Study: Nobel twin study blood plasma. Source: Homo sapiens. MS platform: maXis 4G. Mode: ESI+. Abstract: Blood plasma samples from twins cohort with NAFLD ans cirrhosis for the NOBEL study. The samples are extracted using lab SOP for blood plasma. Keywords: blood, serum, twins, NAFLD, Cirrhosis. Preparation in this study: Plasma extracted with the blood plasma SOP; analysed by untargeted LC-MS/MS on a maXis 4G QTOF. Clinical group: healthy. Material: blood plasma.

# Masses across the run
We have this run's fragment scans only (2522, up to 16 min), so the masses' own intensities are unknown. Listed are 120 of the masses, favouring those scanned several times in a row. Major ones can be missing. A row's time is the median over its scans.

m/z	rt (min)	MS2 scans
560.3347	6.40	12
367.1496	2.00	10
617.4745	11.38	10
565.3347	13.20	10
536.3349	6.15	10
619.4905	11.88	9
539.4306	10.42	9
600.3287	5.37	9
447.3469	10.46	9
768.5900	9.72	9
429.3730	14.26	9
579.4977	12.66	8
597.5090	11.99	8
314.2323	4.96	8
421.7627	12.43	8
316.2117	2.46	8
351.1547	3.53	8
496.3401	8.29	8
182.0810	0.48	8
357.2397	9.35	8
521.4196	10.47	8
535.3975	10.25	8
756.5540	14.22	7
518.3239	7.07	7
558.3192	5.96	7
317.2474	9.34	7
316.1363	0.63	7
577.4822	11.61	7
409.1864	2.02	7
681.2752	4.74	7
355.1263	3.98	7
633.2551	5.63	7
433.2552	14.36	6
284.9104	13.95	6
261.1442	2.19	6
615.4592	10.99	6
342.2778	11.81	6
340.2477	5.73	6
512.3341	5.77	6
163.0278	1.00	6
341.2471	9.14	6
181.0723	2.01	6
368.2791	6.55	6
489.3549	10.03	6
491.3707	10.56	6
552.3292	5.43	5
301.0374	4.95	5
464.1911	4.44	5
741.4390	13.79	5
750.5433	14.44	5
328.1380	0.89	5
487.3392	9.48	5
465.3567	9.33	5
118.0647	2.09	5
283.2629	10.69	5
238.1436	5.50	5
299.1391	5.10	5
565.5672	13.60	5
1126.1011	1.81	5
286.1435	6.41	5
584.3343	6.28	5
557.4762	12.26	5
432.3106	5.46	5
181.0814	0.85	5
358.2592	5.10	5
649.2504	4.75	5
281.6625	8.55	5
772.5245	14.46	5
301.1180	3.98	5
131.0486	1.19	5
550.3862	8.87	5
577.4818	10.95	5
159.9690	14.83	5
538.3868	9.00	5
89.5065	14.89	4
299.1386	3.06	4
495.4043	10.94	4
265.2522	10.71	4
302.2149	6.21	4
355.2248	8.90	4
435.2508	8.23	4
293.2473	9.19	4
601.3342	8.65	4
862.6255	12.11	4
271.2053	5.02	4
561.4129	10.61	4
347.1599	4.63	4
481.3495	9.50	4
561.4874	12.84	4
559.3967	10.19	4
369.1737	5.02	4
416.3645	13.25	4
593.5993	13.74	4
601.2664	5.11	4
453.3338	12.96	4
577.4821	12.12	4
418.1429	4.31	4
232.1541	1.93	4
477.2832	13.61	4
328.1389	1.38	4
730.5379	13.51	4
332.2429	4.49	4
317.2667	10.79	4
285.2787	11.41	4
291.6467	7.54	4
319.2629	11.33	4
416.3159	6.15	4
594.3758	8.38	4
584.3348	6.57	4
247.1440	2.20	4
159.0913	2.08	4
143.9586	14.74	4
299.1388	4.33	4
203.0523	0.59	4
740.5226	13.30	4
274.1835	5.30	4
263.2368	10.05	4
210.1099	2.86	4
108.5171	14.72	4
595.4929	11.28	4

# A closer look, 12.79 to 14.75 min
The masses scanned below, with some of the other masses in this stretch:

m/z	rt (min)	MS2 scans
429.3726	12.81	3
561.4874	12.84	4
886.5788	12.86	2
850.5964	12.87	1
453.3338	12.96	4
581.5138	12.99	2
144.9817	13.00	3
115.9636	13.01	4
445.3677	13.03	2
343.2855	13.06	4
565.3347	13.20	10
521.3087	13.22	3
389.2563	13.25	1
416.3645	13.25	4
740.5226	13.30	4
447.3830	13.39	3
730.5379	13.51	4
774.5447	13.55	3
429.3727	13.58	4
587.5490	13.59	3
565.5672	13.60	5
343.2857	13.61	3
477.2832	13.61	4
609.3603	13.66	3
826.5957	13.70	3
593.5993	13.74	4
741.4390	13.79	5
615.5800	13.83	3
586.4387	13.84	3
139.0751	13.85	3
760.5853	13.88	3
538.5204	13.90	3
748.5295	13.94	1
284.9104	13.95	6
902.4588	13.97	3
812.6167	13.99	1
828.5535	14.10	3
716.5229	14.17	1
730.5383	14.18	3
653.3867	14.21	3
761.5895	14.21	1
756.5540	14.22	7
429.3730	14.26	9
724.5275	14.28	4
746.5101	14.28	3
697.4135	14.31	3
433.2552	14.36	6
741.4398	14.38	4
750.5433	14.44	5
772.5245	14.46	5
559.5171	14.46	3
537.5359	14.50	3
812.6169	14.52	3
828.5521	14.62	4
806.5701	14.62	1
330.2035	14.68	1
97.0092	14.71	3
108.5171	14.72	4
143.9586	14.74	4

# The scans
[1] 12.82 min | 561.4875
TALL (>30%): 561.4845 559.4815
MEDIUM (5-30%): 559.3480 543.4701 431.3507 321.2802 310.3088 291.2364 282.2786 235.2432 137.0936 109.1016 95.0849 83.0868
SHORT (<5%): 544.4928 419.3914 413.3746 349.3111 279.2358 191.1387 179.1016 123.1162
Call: Fragment formulas: 431.3507 C28H47O3+, 123.1162 C9H15+, 109.1016 C8H13+, 95.0849 C7H11+. Best ion formula, uncertain: C36H65O4+.

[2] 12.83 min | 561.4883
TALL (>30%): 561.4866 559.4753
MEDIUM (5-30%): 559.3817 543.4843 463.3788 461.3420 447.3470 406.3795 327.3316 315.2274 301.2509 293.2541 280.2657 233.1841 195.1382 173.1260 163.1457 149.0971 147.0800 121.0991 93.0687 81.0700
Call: Best ion formula, uncertain: C36H65O4+. A better scan would help confirm this.

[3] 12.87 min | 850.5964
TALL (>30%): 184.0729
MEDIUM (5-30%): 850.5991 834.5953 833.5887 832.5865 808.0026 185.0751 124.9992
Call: Fragment formulas: 184.0729 C5H15NO4P+, 124.9992 C2H6O4P+. Probably PC 40:6;O, C48H84NO9P, as [M+H]+.

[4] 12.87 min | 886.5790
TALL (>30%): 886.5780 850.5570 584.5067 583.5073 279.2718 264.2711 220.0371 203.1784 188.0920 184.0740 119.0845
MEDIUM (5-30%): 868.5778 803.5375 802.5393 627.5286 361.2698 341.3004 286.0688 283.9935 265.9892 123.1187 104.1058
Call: Precursor loses 2 H2O to 850.5570. Best ion formula, uncertain: C47H85NO12P+. A better scan would help confirm this.

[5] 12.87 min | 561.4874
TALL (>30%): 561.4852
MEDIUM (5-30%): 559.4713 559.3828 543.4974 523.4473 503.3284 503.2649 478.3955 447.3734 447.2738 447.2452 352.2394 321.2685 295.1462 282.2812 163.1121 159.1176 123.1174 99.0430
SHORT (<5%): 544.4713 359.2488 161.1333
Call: Fragment formulas: 163.1121 C11H15O+, 123.1174 C9H15+, 99.0430 C5H7O2+. Best ion formula, uncertain: C36H65O4+.

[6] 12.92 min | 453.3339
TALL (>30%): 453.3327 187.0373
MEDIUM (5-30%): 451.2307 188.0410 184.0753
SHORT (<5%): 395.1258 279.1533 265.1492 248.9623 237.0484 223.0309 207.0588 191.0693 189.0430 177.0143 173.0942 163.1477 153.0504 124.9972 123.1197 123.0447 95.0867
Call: Best ion formula, uncertain: C28H46NaO3+. Another ion of the same compound would help confirm this.

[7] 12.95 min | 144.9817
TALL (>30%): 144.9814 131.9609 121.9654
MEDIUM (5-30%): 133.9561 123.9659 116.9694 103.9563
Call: Likely inorganic or metal-containing ion.

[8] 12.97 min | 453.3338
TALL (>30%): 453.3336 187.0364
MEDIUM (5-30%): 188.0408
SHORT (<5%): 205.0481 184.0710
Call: Best ion formula, uncertain: C28H46NaO3+. Another ion of the same compound would help confirm this.

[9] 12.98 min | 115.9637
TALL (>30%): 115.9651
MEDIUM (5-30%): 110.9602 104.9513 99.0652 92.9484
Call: Likely inorganic or metal-containing ion.

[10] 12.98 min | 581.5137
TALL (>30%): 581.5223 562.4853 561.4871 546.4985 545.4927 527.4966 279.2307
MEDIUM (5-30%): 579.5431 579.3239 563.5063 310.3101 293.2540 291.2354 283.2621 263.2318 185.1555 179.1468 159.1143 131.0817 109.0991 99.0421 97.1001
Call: Precursor loses 2 H2O to 545.4927. Assigned product ions: 545.4927 C36H65O3+, 283.2621 C18H35O2+, 279.2307 C18H31O2+, 97.1001 C7H13+. Best ion formula, uncertain: C36H69O5+. Much of the strong signal is not assigned to this ion.

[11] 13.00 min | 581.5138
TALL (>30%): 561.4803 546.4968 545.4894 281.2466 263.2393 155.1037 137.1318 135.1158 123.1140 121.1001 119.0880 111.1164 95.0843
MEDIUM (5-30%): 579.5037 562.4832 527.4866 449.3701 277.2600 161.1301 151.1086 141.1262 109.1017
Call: Assigned product ions: 281.2466 C18H33O2+, 137.1318 C10H17+, 135.1158 C10H15+, 121.1001 C9H13+, 111.1164 C8H15+, 95.0843 C7H11+. Best ion formula, uncertain: C36H69O5+. Much of the strong signal is not assigned to this ion.

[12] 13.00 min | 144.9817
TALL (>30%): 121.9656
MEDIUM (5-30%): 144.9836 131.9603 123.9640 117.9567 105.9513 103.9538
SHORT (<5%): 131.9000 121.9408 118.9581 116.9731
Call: Likely inorganic or metal-containing ion.

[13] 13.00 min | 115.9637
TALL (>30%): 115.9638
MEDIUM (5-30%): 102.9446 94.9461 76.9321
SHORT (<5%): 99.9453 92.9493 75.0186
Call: Likely inorganic or metal-containing ion.

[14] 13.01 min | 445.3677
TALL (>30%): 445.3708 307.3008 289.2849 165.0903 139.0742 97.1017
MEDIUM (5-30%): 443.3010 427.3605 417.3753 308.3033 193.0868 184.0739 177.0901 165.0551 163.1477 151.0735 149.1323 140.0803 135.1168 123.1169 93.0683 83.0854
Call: By mass alone: 163.1477 C12H19+, 149.1323 C11H17+, 135.1168 C10H15+, 123.1169 C9H15+, 83.0854 C6H11+.

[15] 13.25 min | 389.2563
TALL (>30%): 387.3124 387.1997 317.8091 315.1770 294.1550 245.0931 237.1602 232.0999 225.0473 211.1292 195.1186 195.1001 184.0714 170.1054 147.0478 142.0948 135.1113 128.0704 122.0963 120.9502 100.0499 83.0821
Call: By mass alone: 128.0704 C6H10NO2+, 122.0963 C8H12N+, 100.0499 C3H6N3O+.

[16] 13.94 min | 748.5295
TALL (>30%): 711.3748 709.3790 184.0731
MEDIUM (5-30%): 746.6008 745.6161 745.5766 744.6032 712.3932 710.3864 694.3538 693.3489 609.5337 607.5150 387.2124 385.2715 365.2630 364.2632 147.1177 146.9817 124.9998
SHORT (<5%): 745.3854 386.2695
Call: Best ion formula, uncertain: C43H75NO7P+. A better scan would help confirm this. Much of the strong signal is not assigned to this ion.

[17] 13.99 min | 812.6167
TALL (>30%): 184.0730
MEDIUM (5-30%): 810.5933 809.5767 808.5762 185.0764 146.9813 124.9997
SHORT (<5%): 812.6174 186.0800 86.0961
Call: Ion C46H87NO8P+, likely [M+H]+ of C46H86NO8P; structure open. A better scan would help confirm this.

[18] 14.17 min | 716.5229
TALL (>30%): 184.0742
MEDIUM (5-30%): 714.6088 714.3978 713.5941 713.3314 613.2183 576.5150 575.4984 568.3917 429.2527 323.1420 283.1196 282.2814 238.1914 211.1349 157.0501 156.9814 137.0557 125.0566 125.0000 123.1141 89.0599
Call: Best ion formula, uncertain: C39H75NO8P+. Class: Glycerophospholipids.

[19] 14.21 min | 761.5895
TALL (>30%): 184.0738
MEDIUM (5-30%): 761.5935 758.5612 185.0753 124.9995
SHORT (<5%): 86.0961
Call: Probably PC 34:1, C42H82NO8P, as [M+H]+. What was isolated is the M+1 isotope of that ion.

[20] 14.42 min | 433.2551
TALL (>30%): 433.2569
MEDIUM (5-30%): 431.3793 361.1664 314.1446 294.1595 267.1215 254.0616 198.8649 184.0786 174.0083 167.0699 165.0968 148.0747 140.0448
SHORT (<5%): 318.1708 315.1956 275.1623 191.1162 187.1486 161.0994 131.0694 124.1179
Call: By mass alone: 167.0699 C9H11O3+, 140.0448 C5H6N3O2+, 131.0694 C6H11O3+.

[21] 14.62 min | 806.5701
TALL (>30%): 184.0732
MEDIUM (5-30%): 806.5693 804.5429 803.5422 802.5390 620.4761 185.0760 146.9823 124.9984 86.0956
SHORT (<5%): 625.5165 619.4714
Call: Assigned ions: 184.0732 C5H15NO4P+, 86.0956 C5H12N+. Ion C46H81NO8P+, likely [M+H]+ of C46H80NO8P; structure open.

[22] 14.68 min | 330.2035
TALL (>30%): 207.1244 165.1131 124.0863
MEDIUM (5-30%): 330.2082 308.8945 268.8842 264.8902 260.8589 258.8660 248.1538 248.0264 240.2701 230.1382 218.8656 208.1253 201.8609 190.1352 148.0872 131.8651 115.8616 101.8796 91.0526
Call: By mass alone: 165.1131 C8H13N4+, 124.0863 C6H10N3+.

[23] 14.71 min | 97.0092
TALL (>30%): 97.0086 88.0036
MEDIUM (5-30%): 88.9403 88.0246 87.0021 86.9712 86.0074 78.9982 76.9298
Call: Precursor loses H2O to 78.9982. Composition C2H3F2O2+; not identified further. A better scan would help confirm this. Much of the strong signal is not assigned to this ion.

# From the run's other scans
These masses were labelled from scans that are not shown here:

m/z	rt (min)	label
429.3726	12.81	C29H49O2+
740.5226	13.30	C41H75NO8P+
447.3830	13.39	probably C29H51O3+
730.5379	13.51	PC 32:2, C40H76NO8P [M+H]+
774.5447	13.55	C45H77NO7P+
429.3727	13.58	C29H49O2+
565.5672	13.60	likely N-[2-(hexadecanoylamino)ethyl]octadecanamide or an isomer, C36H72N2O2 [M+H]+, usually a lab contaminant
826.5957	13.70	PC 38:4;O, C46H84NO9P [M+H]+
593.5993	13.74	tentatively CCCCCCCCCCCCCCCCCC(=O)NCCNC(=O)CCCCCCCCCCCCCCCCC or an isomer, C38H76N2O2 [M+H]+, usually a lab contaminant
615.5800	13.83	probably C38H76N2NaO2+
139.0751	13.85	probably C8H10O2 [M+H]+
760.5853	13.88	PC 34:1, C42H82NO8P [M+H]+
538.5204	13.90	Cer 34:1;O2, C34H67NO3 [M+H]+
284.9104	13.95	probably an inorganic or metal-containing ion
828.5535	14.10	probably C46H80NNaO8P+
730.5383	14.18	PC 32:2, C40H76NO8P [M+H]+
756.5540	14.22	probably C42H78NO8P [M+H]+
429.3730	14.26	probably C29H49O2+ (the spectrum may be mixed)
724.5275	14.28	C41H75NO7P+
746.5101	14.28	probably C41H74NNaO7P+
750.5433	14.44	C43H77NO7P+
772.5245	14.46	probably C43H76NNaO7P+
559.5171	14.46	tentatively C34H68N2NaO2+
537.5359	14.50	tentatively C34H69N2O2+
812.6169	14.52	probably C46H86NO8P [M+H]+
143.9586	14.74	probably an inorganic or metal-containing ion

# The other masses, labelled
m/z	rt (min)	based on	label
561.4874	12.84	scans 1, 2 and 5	tentatively C36H65O4+
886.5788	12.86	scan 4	tentatively C47H85NO12P+
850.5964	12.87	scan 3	likely PC 40:6;O, C48H84NO9P [M+H]+
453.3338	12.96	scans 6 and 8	tentatively C28H46NaO3+
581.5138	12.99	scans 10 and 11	tentatively C36H69O5+ (the spectrum may be mixed)
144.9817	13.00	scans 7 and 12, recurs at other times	probably an inorganic or metal-containing ion (perhaps background, or a peak's tail)
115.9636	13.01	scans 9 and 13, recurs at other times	probably an inorganic or metal-containing ion (perhaps background, or a peak's tail)
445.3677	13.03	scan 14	unlabelled
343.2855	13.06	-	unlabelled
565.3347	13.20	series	likely a PEG-type polymer or detergent, in a series 44.026 Da apart in neutral mass
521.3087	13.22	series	likely a PEG-type polymer or detergent, in a series 44.026 Da apart in neutral mass
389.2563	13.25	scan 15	unlabelled
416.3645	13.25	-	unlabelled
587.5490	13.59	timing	probably [M+Na]+ of the molecule that gives 565.5672 (likely N-[2-(hexadecanoylamino)ethyl]octadecanamide or an isomer), usually a lab contaminant
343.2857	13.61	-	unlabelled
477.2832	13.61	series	likely a PEG-type polymer or detergent, in a series 44.026 Da apart in neutral mass
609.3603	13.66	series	likely a PEG-type polymer or detergent, in a series 44.026 Da apart in neutral mass
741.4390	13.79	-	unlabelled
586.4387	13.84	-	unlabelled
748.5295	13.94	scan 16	tentatively C43H75NO7P+ (the spectrum may be mixed)
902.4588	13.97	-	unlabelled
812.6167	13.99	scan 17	probably C46H86NO8P [M+H]+
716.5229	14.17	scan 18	tentatively C39H75NO8P+
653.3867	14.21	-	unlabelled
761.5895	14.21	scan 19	perhaps an isotope peak of C42H83NO8P+
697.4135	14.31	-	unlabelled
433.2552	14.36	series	likely a PEG-type polymer or detergent, in a series 44.026 Da apart in neutral mass
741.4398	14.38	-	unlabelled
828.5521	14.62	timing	probably [M+Na]+ of the molecule that gives 806.5701 (C46H80NO8P)
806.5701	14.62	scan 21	probably C46H80NO8P [M+H]+
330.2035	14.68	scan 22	unlabelled
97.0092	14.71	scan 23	probably C2H3F2O2+ (the spectrum may be mixed)
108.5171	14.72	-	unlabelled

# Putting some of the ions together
- At 13.60 min, 2 masses probably come from one molecule, likely N-[2-(hexadecanoylamino)ethyl]octadecanamide or an isomer (C36H72N2O2), usually a lab contaminant: 565.5672 [M+H]+ and 587.5490 [M+Na]+.
- At 14.62 min, 2 masses probably come from one molecule, C46H80NO8P: 806.5701 [M+H]+ and 828.5521 [M+Na]+.